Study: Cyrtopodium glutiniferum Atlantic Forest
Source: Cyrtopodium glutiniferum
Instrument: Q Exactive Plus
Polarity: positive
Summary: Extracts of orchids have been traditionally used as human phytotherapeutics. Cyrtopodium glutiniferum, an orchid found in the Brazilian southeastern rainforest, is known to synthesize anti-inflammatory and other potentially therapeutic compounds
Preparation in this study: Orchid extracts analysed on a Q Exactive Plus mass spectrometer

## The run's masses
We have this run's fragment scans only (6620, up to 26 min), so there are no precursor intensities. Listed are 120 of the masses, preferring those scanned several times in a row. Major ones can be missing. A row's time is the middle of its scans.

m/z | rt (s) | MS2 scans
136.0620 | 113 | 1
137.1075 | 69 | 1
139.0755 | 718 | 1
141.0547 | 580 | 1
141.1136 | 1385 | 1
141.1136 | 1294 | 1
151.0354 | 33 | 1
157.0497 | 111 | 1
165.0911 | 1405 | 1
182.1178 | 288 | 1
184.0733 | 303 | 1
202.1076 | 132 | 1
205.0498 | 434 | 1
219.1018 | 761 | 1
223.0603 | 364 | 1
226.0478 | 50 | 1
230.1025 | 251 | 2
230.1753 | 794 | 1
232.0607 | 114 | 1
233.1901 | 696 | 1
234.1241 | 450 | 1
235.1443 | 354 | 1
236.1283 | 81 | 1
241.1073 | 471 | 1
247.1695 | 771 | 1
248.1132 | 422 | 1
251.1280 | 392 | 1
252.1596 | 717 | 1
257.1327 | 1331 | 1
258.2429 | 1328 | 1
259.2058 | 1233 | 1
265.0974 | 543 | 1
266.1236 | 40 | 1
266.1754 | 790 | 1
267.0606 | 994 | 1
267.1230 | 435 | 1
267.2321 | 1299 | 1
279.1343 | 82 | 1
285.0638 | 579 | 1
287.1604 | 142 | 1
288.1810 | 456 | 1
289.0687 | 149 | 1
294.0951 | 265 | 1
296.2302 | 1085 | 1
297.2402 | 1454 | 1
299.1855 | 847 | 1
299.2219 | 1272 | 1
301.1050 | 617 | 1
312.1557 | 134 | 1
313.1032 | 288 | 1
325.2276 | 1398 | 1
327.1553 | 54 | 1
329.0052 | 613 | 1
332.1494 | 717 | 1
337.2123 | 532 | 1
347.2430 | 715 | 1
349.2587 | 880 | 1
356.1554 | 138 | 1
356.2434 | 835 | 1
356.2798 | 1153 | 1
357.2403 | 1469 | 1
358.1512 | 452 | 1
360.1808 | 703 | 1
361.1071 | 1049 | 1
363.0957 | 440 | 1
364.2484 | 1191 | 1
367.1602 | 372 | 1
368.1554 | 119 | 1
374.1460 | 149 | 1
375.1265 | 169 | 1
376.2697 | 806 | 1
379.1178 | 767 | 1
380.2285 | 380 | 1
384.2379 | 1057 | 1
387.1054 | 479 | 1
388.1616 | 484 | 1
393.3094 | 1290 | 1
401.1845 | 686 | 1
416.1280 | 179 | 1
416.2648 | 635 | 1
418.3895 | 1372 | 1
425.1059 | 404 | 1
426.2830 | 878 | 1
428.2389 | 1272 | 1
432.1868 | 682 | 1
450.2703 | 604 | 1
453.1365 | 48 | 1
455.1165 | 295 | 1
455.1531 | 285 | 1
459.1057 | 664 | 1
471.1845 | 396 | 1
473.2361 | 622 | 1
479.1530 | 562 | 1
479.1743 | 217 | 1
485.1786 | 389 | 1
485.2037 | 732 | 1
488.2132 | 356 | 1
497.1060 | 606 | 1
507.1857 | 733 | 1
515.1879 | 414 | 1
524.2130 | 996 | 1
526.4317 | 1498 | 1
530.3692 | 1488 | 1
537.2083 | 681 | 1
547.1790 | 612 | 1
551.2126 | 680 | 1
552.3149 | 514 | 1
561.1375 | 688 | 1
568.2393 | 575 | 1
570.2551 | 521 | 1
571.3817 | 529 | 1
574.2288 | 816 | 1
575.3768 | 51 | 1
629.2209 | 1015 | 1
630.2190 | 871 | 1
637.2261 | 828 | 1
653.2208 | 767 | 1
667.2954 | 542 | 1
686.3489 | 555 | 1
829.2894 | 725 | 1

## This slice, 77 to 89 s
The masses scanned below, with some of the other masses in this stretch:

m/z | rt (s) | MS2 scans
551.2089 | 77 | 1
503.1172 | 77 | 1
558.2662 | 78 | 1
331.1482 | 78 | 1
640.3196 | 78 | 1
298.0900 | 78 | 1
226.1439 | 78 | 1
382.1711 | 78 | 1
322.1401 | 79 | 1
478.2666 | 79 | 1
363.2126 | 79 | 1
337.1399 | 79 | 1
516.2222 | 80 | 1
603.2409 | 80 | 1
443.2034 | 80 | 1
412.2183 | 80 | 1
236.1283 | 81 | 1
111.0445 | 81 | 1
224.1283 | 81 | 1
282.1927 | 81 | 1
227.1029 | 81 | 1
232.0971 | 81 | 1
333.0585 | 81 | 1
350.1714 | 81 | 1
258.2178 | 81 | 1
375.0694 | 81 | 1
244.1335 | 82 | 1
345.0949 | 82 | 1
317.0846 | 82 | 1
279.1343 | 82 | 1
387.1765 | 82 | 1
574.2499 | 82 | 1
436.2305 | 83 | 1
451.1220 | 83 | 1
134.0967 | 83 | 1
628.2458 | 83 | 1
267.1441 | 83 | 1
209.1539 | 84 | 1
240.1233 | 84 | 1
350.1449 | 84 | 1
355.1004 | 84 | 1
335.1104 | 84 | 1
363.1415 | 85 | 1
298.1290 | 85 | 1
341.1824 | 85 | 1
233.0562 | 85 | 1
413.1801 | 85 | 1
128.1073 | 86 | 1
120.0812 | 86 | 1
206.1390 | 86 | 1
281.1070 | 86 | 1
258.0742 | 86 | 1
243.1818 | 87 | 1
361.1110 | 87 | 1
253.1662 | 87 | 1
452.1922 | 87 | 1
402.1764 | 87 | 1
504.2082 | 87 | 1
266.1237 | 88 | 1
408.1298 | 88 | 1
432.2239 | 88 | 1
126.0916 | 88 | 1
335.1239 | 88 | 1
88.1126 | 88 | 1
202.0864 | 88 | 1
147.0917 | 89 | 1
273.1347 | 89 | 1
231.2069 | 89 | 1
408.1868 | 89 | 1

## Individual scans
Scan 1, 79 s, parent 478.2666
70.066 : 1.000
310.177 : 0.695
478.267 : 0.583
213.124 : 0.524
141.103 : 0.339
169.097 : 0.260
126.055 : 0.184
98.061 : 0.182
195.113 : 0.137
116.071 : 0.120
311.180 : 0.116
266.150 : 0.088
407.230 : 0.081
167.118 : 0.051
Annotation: [M+H]+ of C23H35N5O6; a weak lead is CC(N)C(=O)N1CCCC1C(=O)N1CCCC1C(=O)N1CCCC1C(=O)N1CCCC1C(=O)O or something close to it.
Fragment ions: 70.066 C4H8N+ | 98.061 C5H8NO+ | 116.071 C5H10NO2+ | 126.055 C6H8NO2+ | 141.103 C7H13N2O+ | 167.118 C9H15N2O+ | 169.097 C8H13N2O2+ | 195.113 C10H15N2O2+ | 213.124 C10H17N2O3+ | 266.150 C13H20N3O3+ | 310.177 C15H24N3O4+ (C8H12N2O2 lost) | 407.230 C20H31N4O5+ (C3H5NO lost) | 478.267 precursor
Structure candidates for C23H35N5O6 [M+H]+, most likely first: CC(N)C(=O)N1CCCC1C(=O)N1CCCC1C(=O)N1CCCC1C(=O)N1CCCC1C(=O)O, p=44% | something else, p=56%

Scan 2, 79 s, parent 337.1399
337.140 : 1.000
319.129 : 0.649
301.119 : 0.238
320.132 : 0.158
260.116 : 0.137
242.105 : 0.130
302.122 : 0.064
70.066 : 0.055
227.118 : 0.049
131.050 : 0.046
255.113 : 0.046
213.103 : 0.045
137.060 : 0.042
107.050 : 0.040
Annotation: C16H21N2O6+; most likely C16H20N2O6 as [M+H]+. No structure assigned.
Fragment ions: 70.066 C4H8N+ | 107.050 C7H7O+ | 131.050 C9H7O+ | 137.060 C8H9O2+ | 213.103 C13H13N2O+ (C3H8O5 lost) | 227.118 C14H15N2O+ (C2H6O5 lost) | 242.105 C14H14N2O2+• | 255.113 C15H15N2O2+ | 260.116 C14H16N2O3+• | 301.119 C16H17N2O4+ (2 H2O lost) | 319.129 C16H19N2O5+ (H2O lost) | 337.140 precursor

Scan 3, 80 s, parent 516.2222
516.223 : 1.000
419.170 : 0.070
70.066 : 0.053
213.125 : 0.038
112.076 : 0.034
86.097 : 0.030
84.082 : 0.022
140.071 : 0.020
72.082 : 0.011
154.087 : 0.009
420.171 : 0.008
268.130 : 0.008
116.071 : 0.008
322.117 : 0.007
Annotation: Elutes with scan 1, and the two masses fit one molecule, C23H35N5O6, as [M+H]+ there and [M+K]+ here. [M+K]+ of C23H35N5O6; a weak lead is CC(N)C(=O)N1CCCC1C(=O)N1CCCC1C(=O)N1CCCC1C(=O)N1CCCC1C(=O)O or something close to it. This ion alone may not settle the call.
Fragment ions: 70.066 C4H8N+ | 72.082 C4H10N+ | 84.082 C5H10N+ | 86.097 C5H12N+ | 112.076 C6H10NO+ | 116.071 C5H10NO2+ | 140.071 C7H10NO2+ | 154.087 C8H12NO2+ | 213.125 C10H17N2O3+ | 268.130 C12H18N3O4+ | 322.117 C13H16N5O5+ (C10H19KO lost) | 419.170 C18H28KN4O5+ (C5H7NO lost) | 516.223 precursor

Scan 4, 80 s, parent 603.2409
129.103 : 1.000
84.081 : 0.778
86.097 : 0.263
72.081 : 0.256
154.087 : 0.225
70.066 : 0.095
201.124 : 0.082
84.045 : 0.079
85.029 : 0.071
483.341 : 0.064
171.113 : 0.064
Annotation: Fragments with one fitting formula: 171.113 C8H15N2O2+, 154.087 C8H12NO2+, 129.103 C6H13N2O+, 86.097 C5H12N+, 85.029 C4H5O2+, 84.081 C5H10N+, 72.081 C4H10N+. Often a marker: 86.097 (leucine or isoleucine immonium), 84.081 (lysine or pipecolate immonium); isomers are possible. Tentative formulas, best first: C26H39N2O14+, score 0.30. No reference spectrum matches.

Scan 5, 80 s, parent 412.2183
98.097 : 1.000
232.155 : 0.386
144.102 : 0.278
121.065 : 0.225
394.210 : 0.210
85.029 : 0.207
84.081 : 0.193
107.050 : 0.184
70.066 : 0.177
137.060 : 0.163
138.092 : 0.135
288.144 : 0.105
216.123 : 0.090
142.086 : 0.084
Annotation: The ion is best explained as C17H34NO10+.
Fragment ions: 70.066 C4H8N+ | 84.081 C5H10N+ | 85.029 C4H5O2+ | 98.097 C6H12N+ | 107.050 C7H7O+ | 121.065 C8H9O+ | 137.060 C8H9O2+ | 138.092 C8H12NO+ | 142.086 C7H12NO2+ | 144.102 C7H14NO2+ | 216.123 C10H18NO4+ (C7H16O6 lost) | 232.155 C11H22NO4+ (C6H12O6 lost) | 394.210 C17H32NO9+ (H2O lost)

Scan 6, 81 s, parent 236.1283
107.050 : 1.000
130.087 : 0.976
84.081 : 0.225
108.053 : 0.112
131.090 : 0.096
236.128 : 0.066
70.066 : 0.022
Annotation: C13H18NO3+; most likely C13H17NO3 as [M+H]+. No structure assigned.
Fragment ions: 84.081 C5H10N+ (C8H8O3 lost) | 107.050 C7H7O+ (C6H11NO2 lost) | 130.087 C6H12NO2+ (C7H6O lost) | 236.128 precursor

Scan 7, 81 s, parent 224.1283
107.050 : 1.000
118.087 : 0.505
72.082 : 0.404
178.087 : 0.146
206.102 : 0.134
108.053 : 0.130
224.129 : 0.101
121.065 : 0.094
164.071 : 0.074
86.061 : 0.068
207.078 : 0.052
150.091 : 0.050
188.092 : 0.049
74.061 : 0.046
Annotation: Ion formula C12H18NO3+; adduct and structure open.
Fragment ions: 72.082 C4H10N+ (C8H8O3 lost) | 74.061 C3H8NO+ (C9H10O2 lost) | 86.061 C4H8NO+ (C8H10O2 lost) | 107.050 C7H7O+ (C5H11NO2 lost) | 118.087 C5H12NO2+ (C7H6O lost) | 121.065 C8H9O+ (C4H9NO2 lost) | 150.091 C9H12NO+ (C3H6O2 lost) | 164.071 C9H10NO2+ (C3H8O lost) | 178.087 C10H12NO2+ (C2H6O lost) | 224.129 precursor

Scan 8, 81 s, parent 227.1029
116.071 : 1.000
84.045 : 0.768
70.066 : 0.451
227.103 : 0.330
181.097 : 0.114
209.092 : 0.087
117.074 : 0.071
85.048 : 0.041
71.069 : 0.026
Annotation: [M+H]+, C10H14N2O4, C1CC(=O)NC1C(=O)N1CCCC1C(=O)O, PyroGlu-Pro [level 2]. Class: Organic acids and derivatives / Carboxylic acids and derivatives.
Fragment ions: 70.066 C4H8N+ pyrrolinium (proline/pyrrolidine immonium) | 84.045 C4H6NO+ from *C1CCC(=O)N1 | 116.071 C5H10NO2+ (C5H5NO2 lost) | 181.097 C9H13N2O2+ (CH2O2 lost) | 209.092 C10H13N2O3+ (H2O lost) | 227.103 precursor

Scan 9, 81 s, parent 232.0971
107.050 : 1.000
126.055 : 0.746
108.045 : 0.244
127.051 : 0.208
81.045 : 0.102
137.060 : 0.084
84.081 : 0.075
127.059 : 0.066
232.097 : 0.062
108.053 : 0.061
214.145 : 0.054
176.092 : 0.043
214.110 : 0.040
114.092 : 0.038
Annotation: C13H14NO3+; most likely C13H13NO3 as [M+H]+. No structure assigned.
Fragment ions: 84.081 C5H10N+ (C8H4O3 lost) | 107.050 C7H7O+ (C6H7NO2 lost) | 108.045 C6H6NO+ (C7H8O2 lost) | 126.055 C6H8NO2+ (C7H6O lost) | 137.060 C8H9O2+ (C5H5NO lost) | 232.097 precursor

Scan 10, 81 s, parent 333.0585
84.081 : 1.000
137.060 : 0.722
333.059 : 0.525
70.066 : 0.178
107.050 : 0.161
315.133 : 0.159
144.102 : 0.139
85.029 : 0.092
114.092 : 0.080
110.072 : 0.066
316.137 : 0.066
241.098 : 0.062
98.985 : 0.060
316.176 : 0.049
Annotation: Fragments with one fitting formula: 114.092 C6H12NO+, 110.072 C5H8N3+, 107.050 C7H7O+, 85.029 C4H5O2+, 84.081 C5H10N+. Often a marker: 84.081 (lysine or pipecolate immonium); isomers are possible. No confident formula. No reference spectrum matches.

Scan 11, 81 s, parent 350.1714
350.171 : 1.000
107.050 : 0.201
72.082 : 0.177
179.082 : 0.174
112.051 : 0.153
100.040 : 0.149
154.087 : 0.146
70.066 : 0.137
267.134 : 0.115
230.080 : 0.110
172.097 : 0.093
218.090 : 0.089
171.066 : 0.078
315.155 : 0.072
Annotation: Fragments with one fitting formula: 172.097 C8H14NO3+, 171.066 C8H11O4+, 154.087 C8H12NO2+, 112.051 C4H6N3O+, 107.050 C7H7O+, 100.040 C4H6NO2+. No confident formula. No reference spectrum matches.

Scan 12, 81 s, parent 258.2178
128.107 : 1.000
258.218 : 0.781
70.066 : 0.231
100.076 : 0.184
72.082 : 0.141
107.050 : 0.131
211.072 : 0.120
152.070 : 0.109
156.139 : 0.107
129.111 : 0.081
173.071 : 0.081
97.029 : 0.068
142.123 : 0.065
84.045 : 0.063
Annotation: Fragments with one fitting formula: 156.139 C9H18NO+, 142.123 C8H16NO+, 128.107 C7H14NO+, 100.076 C5H10NO+, 84.045 C4H6NO+, 72.082 C4H10N+. Tentative formulas, best first: C13H28N3O2+, score 0.28. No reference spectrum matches.

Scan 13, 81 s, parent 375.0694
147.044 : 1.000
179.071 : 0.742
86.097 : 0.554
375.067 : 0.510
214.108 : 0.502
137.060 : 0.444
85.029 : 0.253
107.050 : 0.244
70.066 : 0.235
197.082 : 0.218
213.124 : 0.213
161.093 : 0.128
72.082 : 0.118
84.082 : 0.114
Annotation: Fragments with one fitting formula: 161.093 C6H13N2O3+, 107.050 C7H7O+, 86.097 C5H12N+, 85.029 C4H5O2+, 84.082 C5H10N+. Often a marker: 86.097 (leucine or isoleucine immonium); isomers are possible. No confident formula. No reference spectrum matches.

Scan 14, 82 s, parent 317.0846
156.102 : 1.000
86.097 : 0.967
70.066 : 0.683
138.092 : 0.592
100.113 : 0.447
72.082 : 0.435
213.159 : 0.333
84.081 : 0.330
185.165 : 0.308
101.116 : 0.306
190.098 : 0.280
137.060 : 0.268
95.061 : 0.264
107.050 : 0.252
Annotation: Fragments with one fitting formula: 138.092 C8H12NO+, 137.060 C8H9O2+, 107.050 C7H7O+, 100.113 C6H14N+, 95.061 C5H7N2+, 86.097 C5H12N+, 84.081 C5H10N+. Often a marker: 86.097 (leucine or isoleucine immonium), 84.081 (lysine or pipecolate immonium); isomers are possible. No confident formula. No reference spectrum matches.

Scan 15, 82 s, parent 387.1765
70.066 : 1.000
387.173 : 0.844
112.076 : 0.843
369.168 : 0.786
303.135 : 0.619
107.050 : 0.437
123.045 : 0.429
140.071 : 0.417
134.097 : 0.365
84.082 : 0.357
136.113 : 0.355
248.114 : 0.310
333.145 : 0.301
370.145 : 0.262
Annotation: Mass differences fit 3 H2O to 333.145. Fragments with one fitting formula: 140.071 C7H10NO2+, 136.113 C9H14N+, 134.097 C9H12N+, 123.045 C7H7O2+, 112.076 C6H10NO+, 107.050 C7H7O+, 84.082 C5H10N+. Often a marker: 84.082 (lysine or pipecolate immonium); isomers are possible. No confident formula. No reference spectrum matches.

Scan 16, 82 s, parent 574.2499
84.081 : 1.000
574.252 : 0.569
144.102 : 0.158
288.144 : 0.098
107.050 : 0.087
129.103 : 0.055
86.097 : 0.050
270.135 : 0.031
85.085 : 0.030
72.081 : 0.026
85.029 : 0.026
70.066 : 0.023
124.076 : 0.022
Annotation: Fragments with one fitting formula: 144.102 C7H14NO2+, 129.103 C6H13N2O+, 107.050 C7H7O+, 84.081 C5H10N+. Often a marker: 84.081 (lysine or pipecolate immonium); isomers are possible. No confident formula. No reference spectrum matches.

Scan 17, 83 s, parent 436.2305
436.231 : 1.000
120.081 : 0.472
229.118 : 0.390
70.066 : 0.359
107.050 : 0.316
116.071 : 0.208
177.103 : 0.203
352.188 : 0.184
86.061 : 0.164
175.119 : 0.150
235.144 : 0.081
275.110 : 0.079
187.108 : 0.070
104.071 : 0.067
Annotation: Fragments with one fitting formula: 120.081 C8H10N+, 116.071 C5H10NO2+, 107.050 C7H7O+, 104.071 C4H10NO2+, 86.061 C4H8NO+. Often a marker: 120.081 (phenylalanine immonium); isomers are possible. No confident formula. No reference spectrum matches.

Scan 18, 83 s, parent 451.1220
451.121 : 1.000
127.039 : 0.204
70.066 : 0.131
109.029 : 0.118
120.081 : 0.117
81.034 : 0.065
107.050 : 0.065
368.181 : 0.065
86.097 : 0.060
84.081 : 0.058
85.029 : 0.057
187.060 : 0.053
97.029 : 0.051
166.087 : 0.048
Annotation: Fragments with one fitting formula: 166.087 C9H12NO2+, 127.039 C6H7O3+, 120.081 C8H10N+, 109.029 C6H5O2+, 107.050 C7H7O+, 97.029 C5H5O2+, 86.097 C5H12N+, 85.029 C4H5O2+, 84.081 C5H10N+, 81.034 C5H5O+, 70.066 C4H8N+. Often a marker: 120.081 (phenylalanine immonium), 86.097 (leucine or isoleucine immonium), 84.081 (lysine or pipecolate immonium); isomers are possible. No confident formula. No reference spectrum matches.

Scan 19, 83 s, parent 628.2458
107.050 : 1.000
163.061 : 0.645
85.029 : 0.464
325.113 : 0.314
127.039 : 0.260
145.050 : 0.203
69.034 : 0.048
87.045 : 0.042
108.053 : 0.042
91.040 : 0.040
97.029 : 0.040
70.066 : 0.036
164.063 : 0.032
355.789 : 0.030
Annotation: C25H42NO17+; most likely C25H38O17 as [M+NH4]+. No structure assigned.
Fragment ions: 69.034 C4H5O+ | 85.029 C4H5O2+ | 87.045 C4H7O2+ | 91.040 C3H7O3+ | 107.050 C7H7O+ | 127.039 C6H7O3+ | 145.050 C6H9O4+ | 163.061 C6H11O5+

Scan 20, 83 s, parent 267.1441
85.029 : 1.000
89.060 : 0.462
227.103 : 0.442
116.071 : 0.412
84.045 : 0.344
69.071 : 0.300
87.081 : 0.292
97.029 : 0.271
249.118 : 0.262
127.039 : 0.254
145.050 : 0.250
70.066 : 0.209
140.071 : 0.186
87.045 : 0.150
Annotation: Mass differences fit C6H12O6 to 87.081. Fragments with one fitting formula: 140.071 C7H10NO2+, 116.071 C5H10NO2+, 89.060 C4H9O2+, 87.081 C5H11O+, 87.045 C4H7O2+, 84.045 C4H6NO+, 70.066 C4H8N+, 69.071 C5H9+. Often a marker: 89.060 (polyethylene glycol unit), 84.045 (glutamate or glutamine fragment), 70.066 (proline immonium); isomers are possible. No confident formula. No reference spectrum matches.

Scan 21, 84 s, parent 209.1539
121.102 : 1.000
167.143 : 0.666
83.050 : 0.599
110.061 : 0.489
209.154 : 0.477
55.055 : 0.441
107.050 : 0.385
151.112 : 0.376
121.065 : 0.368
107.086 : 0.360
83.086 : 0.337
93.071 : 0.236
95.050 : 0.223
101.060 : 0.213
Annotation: The ion is best explained as C13H21O2+.
Fragment ions: 55.055 C4H7+ (C9H14O2 lost) | 83.050 C5H7O+ (C8H14O lost) | 83.086 C6H11+ (C7H10O2 lost) | 93.071 C7H9+ (C6H12O2 lost) | 95.050 C6H7O+ (C7H14O lost) | 101.060 C5H9O2+ (C8H12 lost) | 107.050 C7H7O+ (C6H14O lost) | 107.086 C8H11+ (C5H10O2 lost) | 121.065 C8H9O+ (C5H12O lost) | 121.102 C9H13+ (C4H8O2 lost) | 151.112 C10H15O+ (C3H6O lost) | 167.143 C11H19O+ (C2H2O lost) | 209.154 precursor

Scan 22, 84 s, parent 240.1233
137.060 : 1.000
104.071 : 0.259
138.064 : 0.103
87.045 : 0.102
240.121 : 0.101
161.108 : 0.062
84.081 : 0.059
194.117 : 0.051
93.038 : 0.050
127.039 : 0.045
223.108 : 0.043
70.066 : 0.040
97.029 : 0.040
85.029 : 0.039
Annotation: [M+H]+ of C12H17NO4; a weak lead is 4-[(4-hydroxy-3-methoxyphenyl)methylamino]butanoic acid, COc1cc(CNCCCC(=O)O)ccc1O or something close to it.
Fragment ions: 70.066 C4H8N+ (C8H10O4 lost) | 84.081 C5H10N+ (C7H8O4 lost) | 87.045 C4H7O2+ (C8H11NO2 lost) | 104.071 C4H10NO2+ (C8H8O2 lost) | 127.039 C6H7O3+ (C6H11NO lost) | 137.060 C8H9O2+ (C4H9NO2 lost) | 194.117 C11H16NO2+ (CH2O2 lost)

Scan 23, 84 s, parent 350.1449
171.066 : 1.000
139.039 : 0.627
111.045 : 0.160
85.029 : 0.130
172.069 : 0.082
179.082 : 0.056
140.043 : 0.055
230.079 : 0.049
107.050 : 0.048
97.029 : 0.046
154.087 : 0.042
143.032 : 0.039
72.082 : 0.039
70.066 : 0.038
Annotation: C14H24NO9+; most likely C14H20O9 as [M+NH4]+. No structure assigned.
Fragment ions: 85.029 C4H5O2+ | 97.029 C5H5O2+ | 107.050 C7H7O+ | 111.045 C6H7O2+ | 139.039 C7H7O3+ | 154.087 C8H12NO2+ (C6H12O7 lost) | 171.066 C8H11O4+ (C6H13NO5 lost)
Structure candidates for C14H20O9 [M+NH4]+, most likely first: Koaburaside, COc1cc(OC2OC(CO)C(O)C(O)C2O)cc(OC)c1O, p=23% | Leonuriside A, COc1cc(O)cc(OC)c1OC1OC(CO)C(O)C(O)C1O, p=10% | COc1ccc(O)c(OC2OC(CO)C(O)C(O)C2O)c1OC, p=5% | something else, p=62%

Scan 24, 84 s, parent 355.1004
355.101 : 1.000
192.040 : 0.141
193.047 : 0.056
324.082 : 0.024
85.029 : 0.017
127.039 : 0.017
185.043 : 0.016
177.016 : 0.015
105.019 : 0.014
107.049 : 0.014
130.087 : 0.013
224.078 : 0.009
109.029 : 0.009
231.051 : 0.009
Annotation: Appears at about the same time as scan 23, and together they fit one molecule, C14H20O9, as [M+NH4]+ there and [M+Na]+ here. [M+Na]+ of C14H20O9; a weak lead is Leonuriside A, COc1cc(O)cc(OC)c1OC1OC(CO)C(O)C(O)C1O or something close to it. Likely class: Organooxygen compounds.
Fragment ions: 85.029 C4H5O2+ | 105.019 C3H5O4+ | 107.049 C7H7O+ | 109.029 C6H5O2+ | 127.039 C6H7O3+ | 177.016 C7H6NaO4+ (C7H14O5 lost) | 185.043 C6H10NaO5+ (C8H10O4 lost) | 192.040 C8H9NaO4+• | 231.051 C9H11O7+ (C5H9NaO2 lost) | 355.101 precursor
Structure candidates for C14H20O9 [M+Na]+, most likely first: Leonuriside A, COc1cc(O)cc(OC)c1OC1OC(CO)C(O)C(O)C1O, p=32% | Koaburaside, COc1cc(OC2OC(CO)C(O)C(O)C2O)cc(OC)c1O, p=16% | something else, p=52%

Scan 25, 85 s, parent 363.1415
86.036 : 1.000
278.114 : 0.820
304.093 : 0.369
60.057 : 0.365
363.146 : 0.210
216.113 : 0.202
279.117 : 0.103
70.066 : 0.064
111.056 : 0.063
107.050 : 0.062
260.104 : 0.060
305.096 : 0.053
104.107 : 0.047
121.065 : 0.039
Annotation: Fragments with one fitting formula: 111.056 C5H7N2O+, 107.050 C7H7O+. Tentative formulas, best first: C15H19N6O5+, score 0.23. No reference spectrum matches.

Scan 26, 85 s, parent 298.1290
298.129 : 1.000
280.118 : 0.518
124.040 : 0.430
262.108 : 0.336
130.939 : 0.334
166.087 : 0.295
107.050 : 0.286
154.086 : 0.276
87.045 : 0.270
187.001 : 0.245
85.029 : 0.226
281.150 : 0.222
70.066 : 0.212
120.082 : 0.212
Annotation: Ion formula C14H20NO6+; adduct and structure open.
Fragment ions: 70.066 C4H8N+ | 85.029 C4H5O2+ | 87.045 C4H7O2+ | 107.050 C7H7O+ (C7H13NO5 lost) | 120.082 C8H10N+ (C6H10O6 lost) | 124.040 C6H6NO2+ (C8H14O4 lost) | 154.086 C8H12NO2+ (C6H8O4 lost) | 166.087 C9H12NO2+ (C5H8O4 lost) | 262.108 C14H16NO4+ (2 H2O lost) | 298.129 precursor
Structure candidates for C14H19NO6 [M+H]+, most likely first: O=C(O)CCCC(NCCc1ccc(O)c(O)c1)C(=O)O, p=11% | something else, p=89%

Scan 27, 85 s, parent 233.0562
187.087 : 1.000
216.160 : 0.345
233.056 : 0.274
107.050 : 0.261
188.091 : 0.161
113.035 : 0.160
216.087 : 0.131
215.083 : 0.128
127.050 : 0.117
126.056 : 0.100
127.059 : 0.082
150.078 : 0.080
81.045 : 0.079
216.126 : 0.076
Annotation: Best ion formula, uncertain: C11H9N2O4+. This spectrum alone may not be enough to confirm it. Much of the strong signal is not assigned to this ion.

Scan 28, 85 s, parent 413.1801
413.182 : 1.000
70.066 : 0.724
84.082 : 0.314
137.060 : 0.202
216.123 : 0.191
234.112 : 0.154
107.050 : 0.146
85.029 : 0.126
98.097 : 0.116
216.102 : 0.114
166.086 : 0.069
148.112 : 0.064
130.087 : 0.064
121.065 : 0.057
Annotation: Fragments with one fitting formula: 148.112 C10H14N+, 130.087 C6H12NO2+, 121.065 C8H9O+, 107.050 C7H7O+, 98.097 C6H12N+, 85.029 C4H5O2+, 84.082 C5H10N+. Often a marker: 84.082 (lysine or pipecolate immonium); isomers are possible. No confident formula. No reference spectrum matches.

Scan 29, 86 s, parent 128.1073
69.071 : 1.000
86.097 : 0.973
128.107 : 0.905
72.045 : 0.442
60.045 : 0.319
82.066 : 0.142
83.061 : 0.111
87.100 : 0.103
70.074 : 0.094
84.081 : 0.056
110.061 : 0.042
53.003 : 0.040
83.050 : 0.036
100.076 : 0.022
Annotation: Ion formula C7H14NO+; adduct and structure open.
Fragment ions: 53.003 C3HO+ | 60.045 C2H6NO+ (C5H8 lost) | 69.071 C5H9+ (C2H5NO lost) | 72.045 C3H6NO+ (C4H8 lost) | 82.066 C5H8N+ (C2H6O lost) | 84.081 C5H10N+ (C2H4O lost) | 86.097 C5H12N+ (C2H2O lost) | 128.107 precursor

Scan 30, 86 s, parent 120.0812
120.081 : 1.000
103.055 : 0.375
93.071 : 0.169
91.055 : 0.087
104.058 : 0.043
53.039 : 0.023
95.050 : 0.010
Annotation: Ion formula C8H10N+; adduct and structure open. May be an in-source fragment.
Fragment ions: 53.039 C4H5+ (C4H5N lost) | 91.055 C7H7+ (CH3N lost) | 93.071 C7H9+ (HCN lost) | 103.055 C8H7+ (NH3 lost) | 120.081 precursor

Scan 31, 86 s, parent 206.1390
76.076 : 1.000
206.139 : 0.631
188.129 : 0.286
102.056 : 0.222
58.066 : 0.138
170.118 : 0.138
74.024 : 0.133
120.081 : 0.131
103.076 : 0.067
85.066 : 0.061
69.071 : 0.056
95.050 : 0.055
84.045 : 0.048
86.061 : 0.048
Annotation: Dexpanthenol, C9H19NO4, [M+H]+, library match (level 2). SMILES CC(C)(CO)C(O)C(=O)NCCCO.
Fragment ions: 58.066 C3H8N+ (C6H12O4 lost) | 69.071 C5H9+ (C4H11NO4 lost) | 74.024 C2H4NO2+ (C7H16O2 lost) | 76.076 C3H10NO+ (C6H10O3 lost) | 84.045 C4H6NO+ | 85.066 C5H9O+ (C4H11NO3 lost) | 86.061 C4H8NO+ (C5H12O3 lost) | 95.050 C6H7O+ | 102.056 C4H8NO2+ from *C(=O)NCCCO | 103.076 C5H11O2+ from *C(O)C(C)(C)CO | 170.118 C9H16NO2+ (2 H2O lost) | 188.129 C9H18NO3+ (H2O lost) | 206.139 precursor

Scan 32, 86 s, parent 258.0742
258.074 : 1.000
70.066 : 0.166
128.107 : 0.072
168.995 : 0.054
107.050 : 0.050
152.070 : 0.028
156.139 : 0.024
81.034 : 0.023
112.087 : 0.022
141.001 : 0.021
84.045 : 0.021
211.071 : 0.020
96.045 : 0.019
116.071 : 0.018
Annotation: Fragments with one fitting formula: 116.071 C5H10NO2+, 112.087 C5H10N3+, 107.050 C7H7O+, 81.034 C5H5O+, 70.066 C4H8N+. Often a marker: 70.066 (proline immonium); isomers are possible. No confident formula. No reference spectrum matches.

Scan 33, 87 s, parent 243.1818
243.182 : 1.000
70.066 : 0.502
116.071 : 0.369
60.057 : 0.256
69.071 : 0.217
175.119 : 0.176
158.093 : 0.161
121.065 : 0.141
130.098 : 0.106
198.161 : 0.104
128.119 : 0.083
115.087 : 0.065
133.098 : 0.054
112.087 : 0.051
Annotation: Ion formula C11H23N4O2+; adduct and structure open. Likely class: Carboxylic acids and derivatives.
Fragment ions: 69.071 C5H9+ (C6H14N4O2 lost) | 70.066 C4H8N+ (C7H15N3O2 lost) | 112.087 C5H10N3+ (C6H13NO2 lost) | 115.087 C5H11N2O+ (C6H12N2O lost) | 116.071 C5H10NO2+ (C6H13N3 lost) | 121.065 C8H9O+ | 128.119 C6H14N3+ (C5H9NO2 lost) | 130.098 C5H12N3O+ (C6H11NO lost) | 133.098 C5H13N2O2+ (C6H10N2 lost) | 158.093 C6H12N3O2+ (C5H11N lost) | 175.119 C6H15N4O2+ (C5H8 lost) | 198.161 C10H20N3O+ (CH3NO lost) | 243.182 precursor

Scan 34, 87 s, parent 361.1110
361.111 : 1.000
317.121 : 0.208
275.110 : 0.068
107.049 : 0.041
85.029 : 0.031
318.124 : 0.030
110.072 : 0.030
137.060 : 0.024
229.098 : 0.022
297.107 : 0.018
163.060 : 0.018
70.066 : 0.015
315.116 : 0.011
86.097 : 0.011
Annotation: C13H22NaO10+; most likely C13H22O10 as [M+Na]+. No structure assigned.
Fragment ions: 85.029 C4H5O2+ | 107.049 C7H7O+ | 137.060 C8H9O2+ | 163.060 C6H11O5+ (C7H11NaO5 lost) | 317.121 C12H22NaO8+ (CO2 lost) | 361.111 precursor

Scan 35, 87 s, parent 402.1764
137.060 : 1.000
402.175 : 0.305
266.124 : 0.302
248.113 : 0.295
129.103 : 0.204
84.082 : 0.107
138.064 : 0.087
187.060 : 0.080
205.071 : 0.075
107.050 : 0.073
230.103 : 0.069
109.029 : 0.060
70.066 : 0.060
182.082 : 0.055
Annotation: Ion formula C18H28NO9+; adduct and structure open.
Fragment ions: 70.066 C4H8N+ | 84.082 C5H10N+ | 107.050 C7H7O+ | 109.029 C6H5O2+ | 137.060 C8H9O2+ | 182.082 C9H12NO3+ | 187.060 C8H11O5+ | 205.071 C8H13O6+ (C10H15NO3 lost) | 230.103 C10H16NO5+ (C8H12O4 lost) | 248.113 C10H18NO6+ (C8H10O3 lost) | 266.124 C10H20NO7+ (C8H8O2 lost) | 402.175 precursor

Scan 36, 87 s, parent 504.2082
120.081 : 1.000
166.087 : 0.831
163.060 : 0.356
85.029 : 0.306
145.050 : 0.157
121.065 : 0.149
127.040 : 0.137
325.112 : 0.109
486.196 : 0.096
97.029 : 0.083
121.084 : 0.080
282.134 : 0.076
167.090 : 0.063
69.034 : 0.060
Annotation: Best ion formula, uncertain: C22H34NO12+.
Fragment ions: 69.034 C4H5O+ | 85.029 C4H5O2+ | 97.029 C5H5O2+ | 120.081 C8H10N+ | 121.065 C8H9O+ | 127.040 C6H7O3+ | 145.050 C6H9O4+ | 163.060 C6H11O5+ | 166.087 C9H12NO2+ | 282.134 C14H20NO5+

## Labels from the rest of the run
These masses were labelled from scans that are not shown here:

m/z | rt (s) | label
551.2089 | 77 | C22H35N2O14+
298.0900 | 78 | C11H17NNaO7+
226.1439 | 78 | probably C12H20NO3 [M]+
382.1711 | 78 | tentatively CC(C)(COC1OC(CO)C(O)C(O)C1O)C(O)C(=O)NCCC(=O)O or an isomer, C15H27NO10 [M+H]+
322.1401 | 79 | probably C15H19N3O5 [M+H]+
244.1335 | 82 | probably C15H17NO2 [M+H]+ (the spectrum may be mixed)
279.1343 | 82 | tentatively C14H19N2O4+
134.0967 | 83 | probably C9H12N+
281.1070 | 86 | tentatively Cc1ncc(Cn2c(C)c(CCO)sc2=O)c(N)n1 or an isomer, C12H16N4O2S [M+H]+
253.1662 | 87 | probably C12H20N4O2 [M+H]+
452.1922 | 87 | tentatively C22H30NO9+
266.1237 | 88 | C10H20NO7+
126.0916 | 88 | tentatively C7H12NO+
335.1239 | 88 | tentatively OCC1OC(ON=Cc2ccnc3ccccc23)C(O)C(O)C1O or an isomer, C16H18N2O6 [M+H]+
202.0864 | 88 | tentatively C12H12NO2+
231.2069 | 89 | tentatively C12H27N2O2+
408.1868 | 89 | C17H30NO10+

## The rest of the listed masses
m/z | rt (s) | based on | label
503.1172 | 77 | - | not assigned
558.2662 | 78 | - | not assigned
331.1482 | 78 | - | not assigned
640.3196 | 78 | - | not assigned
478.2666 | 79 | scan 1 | tentatively CC(N)C(=O)N1CCCC1C(=O)N1CCCC1C(=O)N1CCCC1C(=O)N1CCCC1C(=O)O or an isomer, C23H35N5O6 [M+H]+
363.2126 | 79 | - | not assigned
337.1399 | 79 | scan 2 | probably C16H20N2O6 [M+H]+
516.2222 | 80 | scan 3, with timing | probably [M+K]+ of the molecule that gives 478.2666 (C23H35N5O6)
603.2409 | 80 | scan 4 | not assigned
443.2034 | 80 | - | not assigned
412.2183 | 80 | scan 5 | C17H34NO10+
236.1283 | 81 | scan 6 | probably C13H17NO3 [M+H]+
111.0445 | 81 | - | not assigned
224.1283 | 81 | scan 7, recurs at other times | C12H18NO3+ (perhaps background, or a peak's tail)
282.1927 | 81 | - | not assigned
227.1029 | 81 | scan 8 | putatively PyroGlu-Pro, C10H14N2O4 [M+H]+
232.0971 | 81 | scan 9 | probably C13H13NO3 [M+H]+
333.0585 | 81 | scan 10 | not assigned
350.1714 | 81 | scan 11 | not assigned
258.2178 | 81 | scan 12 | not assigned
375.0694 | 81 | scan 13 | not assigned
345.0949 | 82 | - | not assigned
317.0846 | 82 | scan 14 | not assigned
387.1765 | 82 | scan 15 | not assigned
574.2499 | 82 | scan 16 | not assigned
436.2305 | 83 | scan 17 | not assigned
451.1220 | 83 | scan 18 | not assigned
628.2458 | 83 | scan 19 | probably C25H38O17 [M+NH4]+
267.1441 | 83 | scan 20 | not assigned
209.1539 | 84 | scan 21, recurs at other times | C13H21O2+ (perhaps background, or a peak's tail)
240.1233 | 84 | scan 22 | tentatively 4-[(4-hydroxy-3-methoxyphenyl)methylamino]butanoic acid or an isomer, C12H17NO4 [M+H]+
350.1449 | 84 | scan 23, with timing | probably [M+NH4]+ of the molecule that gives 355.1004 (tentatively Leonuriside A or an isomer)
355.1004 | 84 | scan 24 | tentatively Leonuriside A or an isomer, C14H20O9 [M+Na]+
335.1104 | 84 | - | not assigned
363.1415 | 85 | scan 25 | not assigned
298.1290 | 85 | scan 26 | C14H20NO6+
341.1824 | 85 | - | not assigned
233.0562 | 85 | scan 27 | tentatively C11H9N2O4+ (the spectrum may be mixed)
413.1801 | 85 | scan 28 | not assigned
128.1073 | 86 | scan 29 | C7H14NO+
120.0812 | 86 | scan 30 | C8H10N+
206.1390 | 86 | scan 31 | putatively Dexpanthenol, C9H19NO4 [M+H]+
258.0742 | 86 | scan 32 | not assigned
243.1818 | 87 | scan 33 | C11H23N4O2+
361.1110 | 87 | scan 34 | probably C13H22O10 [M+Na]+
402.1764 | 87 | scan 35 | C18H28NO9+
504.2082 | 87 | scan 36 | tentatively C22H34NO12+
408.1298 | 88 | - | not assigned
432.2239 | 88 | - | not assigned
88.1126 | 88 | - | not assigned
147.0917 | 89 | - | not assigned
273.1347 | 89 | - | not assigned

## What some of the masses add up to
- At 79 s, 2 masses probably come from one molecule, tentatively CC(N)C(=O)N1CCCC1C(=O)N1CCCC1C(=O)N1CCCC1C(=O)N1CCCC1C(=O)O or an isomer (C23H35N5O6): 478.2666 [M+H]+ and 516.2222 [M+K]+.
- At 84 s, 2 masses probably come from one molecule, tentatively Leonuriside A or an isomer (C14H20O9): 355.1004 [M+Na]+ and 350.1449 [M+NH4]+.